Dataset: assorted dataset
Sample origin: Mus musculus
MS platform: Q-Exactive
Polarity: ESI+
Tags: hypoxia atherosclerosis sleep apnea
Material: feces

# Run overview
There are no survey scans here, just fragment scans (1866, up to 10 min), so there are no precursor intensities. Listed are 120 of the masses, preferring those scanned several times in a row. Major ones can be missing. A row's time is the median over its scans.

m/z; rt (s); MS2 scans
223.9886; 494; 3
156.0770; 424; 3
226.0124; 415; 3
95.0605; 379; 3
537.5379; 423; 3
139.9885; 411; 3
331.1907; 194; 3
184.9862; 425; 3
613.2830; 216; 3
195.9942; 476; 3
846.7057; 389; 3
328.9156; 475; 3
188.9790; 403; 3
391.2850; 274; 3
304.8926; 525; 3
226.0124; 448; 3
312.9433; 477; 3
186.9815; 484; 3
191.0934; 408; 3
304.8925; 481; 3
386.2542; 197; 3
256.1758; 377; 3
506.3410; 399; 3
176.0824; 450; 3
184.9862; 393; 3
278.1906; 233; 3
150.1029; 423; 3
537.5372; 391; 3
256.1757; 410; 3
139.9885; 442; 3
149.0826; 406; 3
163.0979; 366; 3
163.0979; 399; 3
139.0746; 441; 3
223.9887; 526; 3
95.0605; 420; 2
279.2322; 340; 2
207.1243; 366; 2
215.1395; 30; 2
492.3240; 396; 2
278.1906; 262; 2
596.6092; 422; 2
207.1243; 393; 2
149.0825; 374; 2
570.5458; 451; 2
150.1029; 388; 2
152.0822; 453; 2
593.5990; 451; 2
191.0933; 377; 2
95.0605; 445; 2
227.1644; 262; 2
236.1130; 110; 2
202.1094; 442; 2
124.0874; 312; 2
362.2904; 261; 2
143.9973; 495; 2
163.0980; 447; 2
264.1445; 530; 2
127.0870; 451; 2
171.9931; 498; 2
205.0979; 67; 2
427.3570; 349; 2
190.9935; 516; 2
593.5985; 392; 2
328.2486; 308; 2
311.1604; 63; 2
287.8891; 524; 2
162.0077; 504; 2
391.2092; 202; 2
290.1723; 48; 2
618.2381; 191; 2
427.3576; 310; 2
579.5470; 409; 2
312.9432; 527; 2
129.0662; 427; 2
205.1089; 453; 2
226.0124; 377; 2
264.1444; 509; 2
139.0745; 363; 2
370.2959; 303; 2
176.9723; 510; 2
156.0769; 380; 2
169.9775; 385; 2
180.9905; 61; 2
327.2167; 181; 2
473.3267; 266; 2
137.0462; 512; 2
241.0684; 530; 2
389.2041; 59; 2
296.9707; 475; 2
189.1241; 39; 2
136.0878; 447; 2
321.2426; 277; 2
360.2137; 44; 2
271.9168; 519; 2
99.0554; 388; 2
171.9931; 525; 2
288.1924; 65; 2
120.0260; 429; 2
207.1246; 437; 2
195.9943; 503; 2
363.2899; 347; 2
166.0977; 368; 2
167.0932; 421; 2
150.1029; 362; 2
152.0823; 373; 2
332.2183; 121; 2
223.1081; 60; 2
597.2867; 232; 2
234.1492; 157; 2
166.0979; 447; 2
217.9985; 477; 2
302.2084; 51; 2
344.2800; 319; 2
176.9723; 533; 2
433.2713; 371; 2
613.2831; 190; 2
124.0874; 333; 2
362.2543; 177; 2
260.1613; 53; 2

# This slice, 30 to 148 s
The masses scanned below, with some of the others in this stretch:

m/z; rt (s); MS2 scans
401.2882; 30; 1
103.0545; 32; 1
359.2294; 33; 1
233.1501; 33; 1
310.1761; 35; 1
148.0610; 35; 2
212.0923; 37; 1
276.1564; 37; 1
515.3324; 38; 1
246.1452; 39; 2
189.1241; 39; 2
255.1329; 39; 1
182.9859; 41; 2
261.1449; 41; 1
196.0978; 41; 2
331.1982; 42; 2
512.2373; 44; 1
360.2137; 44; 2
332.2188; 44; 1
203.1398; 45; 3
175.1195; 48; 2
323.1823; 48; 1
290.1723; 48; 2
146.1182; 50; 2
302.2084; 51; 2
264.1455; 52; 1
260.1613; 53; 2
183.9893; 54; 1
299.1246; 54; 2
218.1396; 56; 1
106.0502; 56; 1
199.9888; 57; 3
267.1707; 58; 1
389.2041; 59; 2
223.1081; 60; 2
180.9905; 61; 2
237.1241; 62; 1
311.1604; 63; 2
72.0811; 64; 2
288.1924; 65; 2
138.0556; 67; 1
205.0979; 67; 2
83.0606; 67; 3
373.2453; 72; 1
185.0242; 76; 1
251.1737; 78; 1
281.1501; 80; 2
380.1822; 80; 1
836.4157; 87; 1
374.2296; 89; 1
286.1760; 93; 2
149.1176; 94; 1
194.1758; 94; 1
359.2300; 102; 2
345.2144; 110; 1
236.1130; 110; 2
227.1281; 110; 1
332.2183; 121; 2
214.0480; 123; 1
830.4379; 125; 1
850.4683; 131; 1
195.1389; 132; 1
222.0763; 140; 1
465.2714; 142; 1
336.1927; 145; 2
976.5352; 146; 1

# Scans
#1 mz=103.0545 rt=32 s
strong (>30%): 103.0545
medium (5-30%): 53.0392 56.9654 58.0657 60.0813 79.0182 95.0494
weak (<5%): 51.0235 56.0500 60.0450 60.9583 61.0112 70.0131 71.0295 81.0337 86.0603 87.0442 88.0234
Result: Best ion formula, uncertain: C8H7+. This spectrum alone may not be enough to confirm it.

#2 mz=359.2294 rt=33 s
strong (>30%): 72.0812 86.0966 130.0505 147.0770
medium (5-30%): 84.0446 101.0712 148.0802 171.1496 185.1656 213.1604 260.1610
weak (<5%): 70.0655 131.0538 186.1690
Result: Fragments: 147.0770 C5H11N2O3+, 130.0505 C5H8NO3+. C16H31N4O5+; most likely C16H30N4O5 as [M+H]+. No structure assigned.
Possible structures for C16H30N4O5 [M+H]+ (probability):
  Val-Leu-Gln, CC(C)CC(NC(=O)C(N)C(C)C)C(=O)NC(CCC(N)=O)C(=O)O, p=0.21
  Val-Ile-Gln, CCC(C)C(NC(=O)C(N)C(C)C)C(=O)NC(CCC(N)=O)C(=O)O, p=0.12
  none of these, p=0.67

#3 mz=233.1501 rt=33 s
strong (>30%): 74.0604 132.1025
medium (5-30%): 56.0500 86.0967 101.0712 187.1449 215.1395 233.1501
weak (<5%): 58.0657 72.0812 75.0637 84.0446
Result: Precursor loses CH2O2 to 187.1449. Fragment formulas: 132.1025 C6H14NO2+, 74.0604 C3H8NO+. C10H21N2O4+; most likely C10H20N2O4 as [M+H]+. No structure assigned. Class: Carboxylic acids and derivatives.

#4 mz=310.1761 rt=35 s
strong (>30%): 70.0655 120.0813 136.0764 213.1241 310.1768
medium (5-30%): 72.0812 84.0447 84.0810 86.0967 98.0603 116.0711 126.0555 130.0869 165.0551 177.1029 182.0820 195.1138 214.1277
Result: [M+H]+ of C15H23N3O4; a weak lead is Pro-Pro-Pro, O=C(O)C1CCCN1C(=O)C1CCCN1C(=O)C1CCCN1 or something close to it. Class: Polypeptides.

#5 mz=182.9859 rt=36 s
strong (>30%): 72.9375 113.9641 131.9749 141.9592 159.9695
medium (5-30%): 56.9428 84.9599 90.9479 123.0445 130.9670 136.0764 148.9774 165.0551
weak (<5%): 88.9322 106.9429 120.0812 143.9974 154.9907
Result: Likely inorganic or metal-containing ion.

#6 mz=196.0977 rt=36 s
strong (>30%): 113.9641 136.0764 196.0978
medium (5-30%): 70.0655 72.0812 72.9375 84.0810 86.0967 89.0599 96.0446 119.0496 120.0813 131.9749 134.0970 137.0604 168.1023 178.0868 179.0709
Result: Precursor loses NH3 to 179.0709, H2O to 178.0868, CO to 168.1023, C2H4O2 to 136.0764. Fragment formulas: 168.1023 C9H14NO2+, 137.0604 C8H9O2+, 136.0764 C8H10NO+, 96.0446 C5H6NO+. Best ion formula, uncertain: C10H14NO3+.

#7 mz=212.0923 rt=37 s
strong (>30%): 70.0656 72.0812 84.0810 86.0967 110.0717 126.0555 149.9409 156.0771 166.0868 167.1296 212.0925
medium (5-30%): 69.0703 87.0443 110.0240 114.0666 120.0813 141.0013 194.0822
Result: Precursor loses H2O to 194.0822, CH2O2 to 166.0868. Fragments: 84.0810 C5H10N+, 72.0812 C4H10N+, 70.0656 C4H8N+. Best ion formula, uncertain: C10H14NO4+.

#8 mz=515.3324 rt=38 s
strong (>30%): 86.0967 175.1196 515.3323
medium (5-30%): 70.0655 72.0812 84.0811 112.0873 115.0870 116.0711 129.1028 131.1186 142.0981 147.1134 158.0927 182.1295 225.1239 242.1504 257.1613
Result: Assigned product ions: 175.1196 C6H15N4O2+, 86.0967 C5H12N+, 70.0655 C4H8N+. C22H43N8O6+; most likely C22H42N8O6 as [M+H]+. No structure assigned.

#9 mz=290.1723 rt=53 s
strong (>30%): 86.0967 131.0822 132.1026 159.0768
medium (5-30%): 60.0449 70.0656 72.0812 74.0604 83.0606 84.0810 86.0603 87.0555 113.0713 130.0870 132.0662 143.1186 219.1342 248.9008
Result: Assigned ions: 159.0768 C6H11N2O3+, 132.1026 C6H14NO2+, 131.0822 C5H11N2O2+, 86.0967 C5H12N+. C12H24N3O5+; most likely C12H23N3O5 as [M+H]+. No structure assigned. Class: Carboxylic acids and derivatives.
Possible structures for C12H23N3O5 [M+H]+ (probability):
  Thr-Gly-Leu, CC(C)CC(NC(=O)CNC(=O)C(N)C(C)O)C(=O)O, p=0.28
  Thr-Gly-Ile, CCC(C)C(NC(=O)CNC(=O)C(N)C(C)O)C(=O)O, p=0.13
  none of these, p=0.59

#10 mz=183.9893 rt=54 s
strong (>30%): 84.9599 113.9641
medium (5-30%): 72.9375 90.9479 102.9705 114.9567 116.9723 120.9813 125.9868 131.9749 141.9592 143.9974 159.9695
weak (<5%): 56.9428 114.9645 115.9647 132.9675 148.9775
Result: Likely inorganic or metal-containing ion.

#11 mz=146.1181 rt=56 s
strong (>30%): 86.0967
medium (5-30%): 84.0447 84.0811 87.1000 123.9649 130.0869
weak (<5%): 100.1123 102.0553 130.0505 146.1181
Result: Composition C7H16NO2+; not identified further. Class: Carboxylic acids and derivatives.

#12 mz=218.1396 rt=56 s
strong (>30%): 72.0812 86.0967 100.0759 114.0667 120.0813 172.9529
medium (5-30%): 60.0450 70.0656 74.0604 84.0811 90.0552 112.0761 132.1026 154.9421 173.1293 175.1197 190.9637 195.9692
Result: Precursor loses C5H8O4 to 86.0967, C6H10O4 to 72.0812. Assigned product ions: 120.0813 C8H10N+, 100.0759 C5H10NO+, 86.0967 C5H12N+, 84.0811 C5H10N+, 72.0812 C4H10N+, 60.0450 C2H6NO+. Best ion formula, uncertain: C10H20NO4+.

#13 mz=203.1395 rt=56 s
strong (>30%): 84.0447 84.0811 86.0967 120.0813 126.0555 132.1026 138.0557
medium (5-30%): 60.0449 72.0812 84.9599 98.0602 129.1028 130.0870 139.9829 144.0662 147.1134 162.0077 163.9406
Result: Composition C9H19N2O3+; not identified further. Class: Carboxylic acids and derivatives.

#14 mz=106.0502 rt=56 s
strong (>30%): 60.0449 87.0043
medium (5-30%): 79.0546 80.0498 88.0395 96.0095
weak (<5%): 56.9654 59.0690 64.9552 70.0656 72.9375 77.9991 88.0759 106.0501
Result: Precursor loses H2O to 88.0395, CH2O2 to 60.0449. Peaks explained: 88.0395 C3H6NO2+, 60.0449 C2H6NO+. [M+H]+ of C3H7NO3, probably SERINE, NC(CO)C(=O)O. Class: Carboxylic acids and derivatives.
Possible structures for C3H7NO3 [M+H]+ (probability):
  SERINE, NC(CO)C(=O)O, p=0.84
  none of these, p=0.16

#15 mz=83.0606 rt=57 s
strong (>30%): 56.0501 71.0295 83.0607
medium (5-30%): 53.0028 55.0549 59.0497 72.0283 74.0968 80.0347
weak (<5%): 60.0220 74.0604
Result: Precursor loses HCN to 56.0501. C4H7N2+; most likely C4H6N2 as [M+H]+. No structure assigned.

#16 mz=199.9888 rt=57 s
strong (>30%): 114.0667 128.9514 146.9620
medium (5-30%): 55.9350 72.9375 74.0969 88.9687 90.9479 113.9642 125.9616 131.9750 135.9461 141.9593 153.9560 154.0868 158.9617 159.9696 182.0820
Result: Likely inorganic or metal-containing ion.

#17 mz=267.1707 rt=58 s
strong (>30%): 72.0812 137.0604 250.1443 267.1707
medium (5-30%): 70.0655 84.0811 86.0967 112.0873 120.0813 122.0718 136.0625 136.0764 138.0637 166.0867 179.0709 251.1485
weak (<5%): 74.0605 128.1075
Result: Precursor loses NH3 to 250.1443. Assigned product ions: 250.1443 C14H20NO3+, 179.0709 C10H11O3+, 137.0604 C8H9O2+, 136.0764 C8H10NO+, 120.0813 C8H10N+, 72.0812 C4H10N+. [M+H]+ of C14H22N2O3; best candidate, uncertain: COc1cc(CCC(=O)NCCCCN)ccc1O.
Possible structures for C14H22N2O3 [M+H]+ (probability):
  COc1cc(CCC(=O)NCCCCN)ccc1O, p=0.60
  COc1ccc(CCC(=O)NCCCCN)cc1O (in silico), p=0.04
  none of these, p=0.36

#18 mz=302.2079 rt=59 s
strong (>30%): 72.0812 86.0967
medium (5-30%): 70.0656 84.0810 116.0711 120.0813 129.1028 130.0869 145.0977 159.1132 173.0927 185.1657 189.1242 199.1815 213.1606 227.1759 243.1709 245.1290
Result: [M+H]+ of C14H27N3O4; a weak lead is Val-Ala-Ile, CCC(C)C(NC(=O)C(C)NC(=O)C(N)C(C)C)C(=O)O or something close to it. Class: Polypeptides.

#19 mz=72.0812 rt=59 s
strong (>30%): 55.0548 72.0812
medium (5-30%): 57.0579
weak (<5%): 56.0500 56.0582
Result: Precursor loses NH3 to 55.0548. Best ion formula, uncertain: C4H10N+.

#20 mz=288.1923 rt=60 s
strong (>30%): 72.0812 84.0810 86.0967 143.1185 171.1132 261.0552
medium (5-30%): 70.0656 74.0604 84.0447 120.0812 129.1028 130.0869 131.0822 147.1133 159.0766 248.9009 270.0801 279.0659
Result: Fragment formulas: 171.1132 C8H15N2O2+, 143.1185 C7H15N2O+, 86.0967 C5H12N+, 72.0812 C4H10N+. C13H26N3O4+; most likely C13H25N3O4 as [M+H]+. No structure assigned.
Possible structures for C13H25N3O4 [M+H]+ (probability):
  Ala-Val-Val, CC(N)C(=O)NC(C(=O)NC(C(=O)O)C(C)C)C(C)C, p=0.35
  Val-Ala-Val, CC(NC(=O)C(N)C(C)C)C(=O)NC(C(=O)O)C(C)C, p=0.04
  none of these, p=0.61

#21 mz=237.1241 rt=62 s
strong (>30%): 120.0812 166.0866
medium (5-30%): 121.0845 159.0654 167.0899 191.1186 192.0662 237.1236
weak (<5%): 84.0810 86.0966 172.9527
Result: Composition C12H17N2O3+; not identified further. Class: Carboxylic acids and derivatives.
Possible structures for C12H16N2O3 [M+H]+ (probability):
  Ala-phe, CC(N)C(=O)NC(Cc1ccccc1)C(=O)O, p=0.29
  2-(ethylcarbamoylamino)-3-phenylpropanoic acid, CCNC(=O)NC(Cc1ccccc1)C(=O)O, p=0.08
  beta-Ala-Phe, NCCC(=O)NC(Cc1ccccc1)C(=O)O, p=0.03
  none of these, p=0.60

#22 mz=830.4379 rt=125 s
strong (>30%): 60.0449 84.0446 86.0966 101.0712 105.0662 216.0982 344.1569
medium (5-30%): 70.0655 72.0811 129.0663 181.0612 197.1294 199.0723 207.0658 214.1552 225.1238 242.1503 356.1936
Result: Peaks explained: 101.0712 C4H9N2O+, 86.0966 C5H12N+. C34H60N11O13+; most likely C34H59N11O13 as [M+H]+. No structure assigned.

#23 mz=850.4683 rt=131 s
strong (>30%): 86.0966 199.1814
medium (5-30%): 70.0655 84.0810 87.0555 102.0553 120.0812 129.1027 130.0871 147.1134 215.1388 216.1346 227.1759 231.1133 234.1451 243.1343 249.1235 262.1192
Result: Low-mass fragments fit 129.1027 C6H13N2O+, 120.0812 C8H10N+, 86.0966 C5H12N+, 84.0810 C5H10N+, 70.0655 C4H8N+. Commonly read as 120.0812 (phenylalanine immonium), 84.0810 (lysine or pipecolate immonium), 70.0655 (proline immonium), though other structures fit. No confident formula. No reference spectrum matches.

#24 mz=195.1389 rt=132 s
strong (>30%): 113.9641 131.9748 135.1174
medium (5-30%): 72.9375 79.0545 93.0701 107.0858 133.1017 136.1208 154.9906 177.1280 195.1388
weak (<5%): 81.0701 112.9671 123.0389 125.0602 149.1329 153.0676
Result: Precursor loses C2H4O2 to 135.1174. Composition C12H19O2+; not identified further. This scan alone may not settle the call. Much of the strong signal is not assigned to this ion.

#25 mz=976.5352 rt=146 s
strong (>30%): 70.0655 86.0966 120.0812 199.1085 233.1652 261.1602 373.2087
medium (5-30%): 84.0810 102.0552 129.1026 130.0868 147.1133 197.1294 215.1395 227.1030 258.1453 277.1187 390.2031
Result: Peaks explained: 233.1652 C14H21N2O+, 120.0812 C8H10N+. Best ion formula, uncertain: C46H74N9O14+. Class: Polypeptides.

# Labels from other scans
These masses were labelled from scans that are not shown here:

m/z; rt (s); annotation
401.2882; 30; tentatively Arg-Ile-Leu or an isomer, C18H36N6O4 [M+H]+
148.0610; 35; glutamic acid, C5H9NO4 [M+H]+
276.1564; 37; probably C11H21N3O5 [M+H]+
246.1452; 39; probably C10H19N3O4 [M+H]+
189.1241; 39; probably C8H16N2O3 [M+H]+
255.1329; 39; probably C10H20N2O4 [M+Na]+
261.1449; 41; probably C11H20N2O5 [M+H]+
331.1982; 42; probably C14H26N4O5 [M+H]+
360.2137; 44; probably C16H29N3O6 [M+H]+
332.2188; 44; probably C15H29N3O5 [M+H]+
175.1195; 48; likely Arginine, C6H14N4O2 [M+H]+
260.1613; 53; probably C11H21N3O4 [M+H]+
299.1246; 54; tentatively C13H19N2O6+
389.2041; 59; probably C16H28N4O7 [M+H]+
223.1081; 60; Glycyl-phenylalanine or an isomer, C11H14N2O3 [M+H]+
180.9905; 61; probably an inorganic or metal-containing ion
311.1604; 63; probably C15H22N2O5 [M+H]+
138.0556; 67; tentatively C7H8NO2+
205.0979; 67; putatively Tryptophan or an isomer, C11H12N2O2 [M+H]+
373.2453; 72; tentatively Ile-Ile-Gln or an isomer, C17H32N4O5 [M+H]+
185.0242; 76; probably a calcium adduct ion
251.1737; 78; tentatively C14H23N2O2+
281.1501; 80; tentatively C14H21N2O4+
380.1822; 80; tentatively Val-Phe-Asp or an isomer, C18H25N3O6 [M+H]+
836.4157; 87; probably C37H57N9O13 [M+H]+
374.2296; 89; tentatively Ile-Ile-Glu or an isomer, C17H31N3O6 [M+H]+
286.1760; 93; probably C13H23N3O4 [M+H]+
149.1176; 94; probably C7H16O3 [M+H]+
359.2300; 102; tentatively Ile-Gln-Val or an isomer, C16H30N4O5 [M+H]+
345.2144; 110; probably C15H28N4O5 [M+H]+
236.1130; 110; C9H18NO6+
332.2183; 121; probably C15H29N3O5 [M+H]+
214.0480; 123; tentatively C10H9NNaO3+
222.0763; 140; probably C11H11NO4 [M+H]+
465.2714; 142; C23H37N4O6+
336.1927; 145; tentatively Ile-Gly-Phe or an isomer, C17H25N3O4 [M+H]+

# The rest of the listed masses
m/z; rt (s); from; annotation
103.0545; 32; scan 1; tentatively C8H7+
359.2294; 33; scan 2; probably C16H30N4O5 [M+H]+
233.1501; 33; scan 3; probably C10H20N2O4 [M+H]+
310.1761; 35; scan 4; tentatively Pro-Pro-Pro or an isomer, C15H23N3O4 [M+H]+
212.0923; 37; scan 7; tentatively C10H14NO4+
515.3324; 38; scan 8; probably C22H42N8O6 [M+H]+
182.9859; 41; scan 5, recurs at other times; probably an inorganic or metal-containing ion (perhaps background, or a peak's tail)
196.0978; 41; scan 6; tentatively C10H14NO3+
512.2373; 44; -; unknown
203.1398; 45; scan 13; C9H19N2O3+
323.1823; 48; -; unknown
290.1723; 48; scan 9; probably C12H23N3O5 [M+H]+
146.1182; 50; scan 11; C7H16NO2+
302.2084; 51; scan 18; tentatively Val-Ala-Ile or an isomer, C14H27N3O4 [M+H]+
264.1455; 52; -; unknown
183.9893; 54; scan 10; probably an inorganic or metal-containing ion
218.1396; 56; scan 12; tentatively C10H20NO4+
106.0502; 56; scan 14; likely SERINE, C3H7NO3 [M+H]+
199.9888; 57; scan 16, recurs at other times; probably an inorganic or metal-containing ion (perhaps background, or a peak's tail)
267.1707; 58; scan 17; tentatively COc1cc(CCC(=O)NCCCCN)ccc1O, C14H22N2O3 [M+H]+
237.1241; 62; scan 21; C12H17N2O3+
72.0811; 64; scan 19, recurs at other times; tentatively C4H10N+ (perhaps background, or a peak's tail)
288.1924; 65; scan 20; probably C13H25N3O4 [M+H]+
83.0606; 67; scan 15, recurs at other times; probably C4H6N2 [M+H]+ (perhaps background, or a peak's tail)
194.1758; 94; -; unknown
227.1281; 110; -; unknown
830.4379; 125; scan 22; probably C34H59N11O13 [M+H]+
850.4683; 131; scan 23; unknown
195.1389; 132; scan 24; probably C12H19O2+ (the spectrum may be mixed)
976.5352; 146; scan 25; tentatively C46H74N9O14+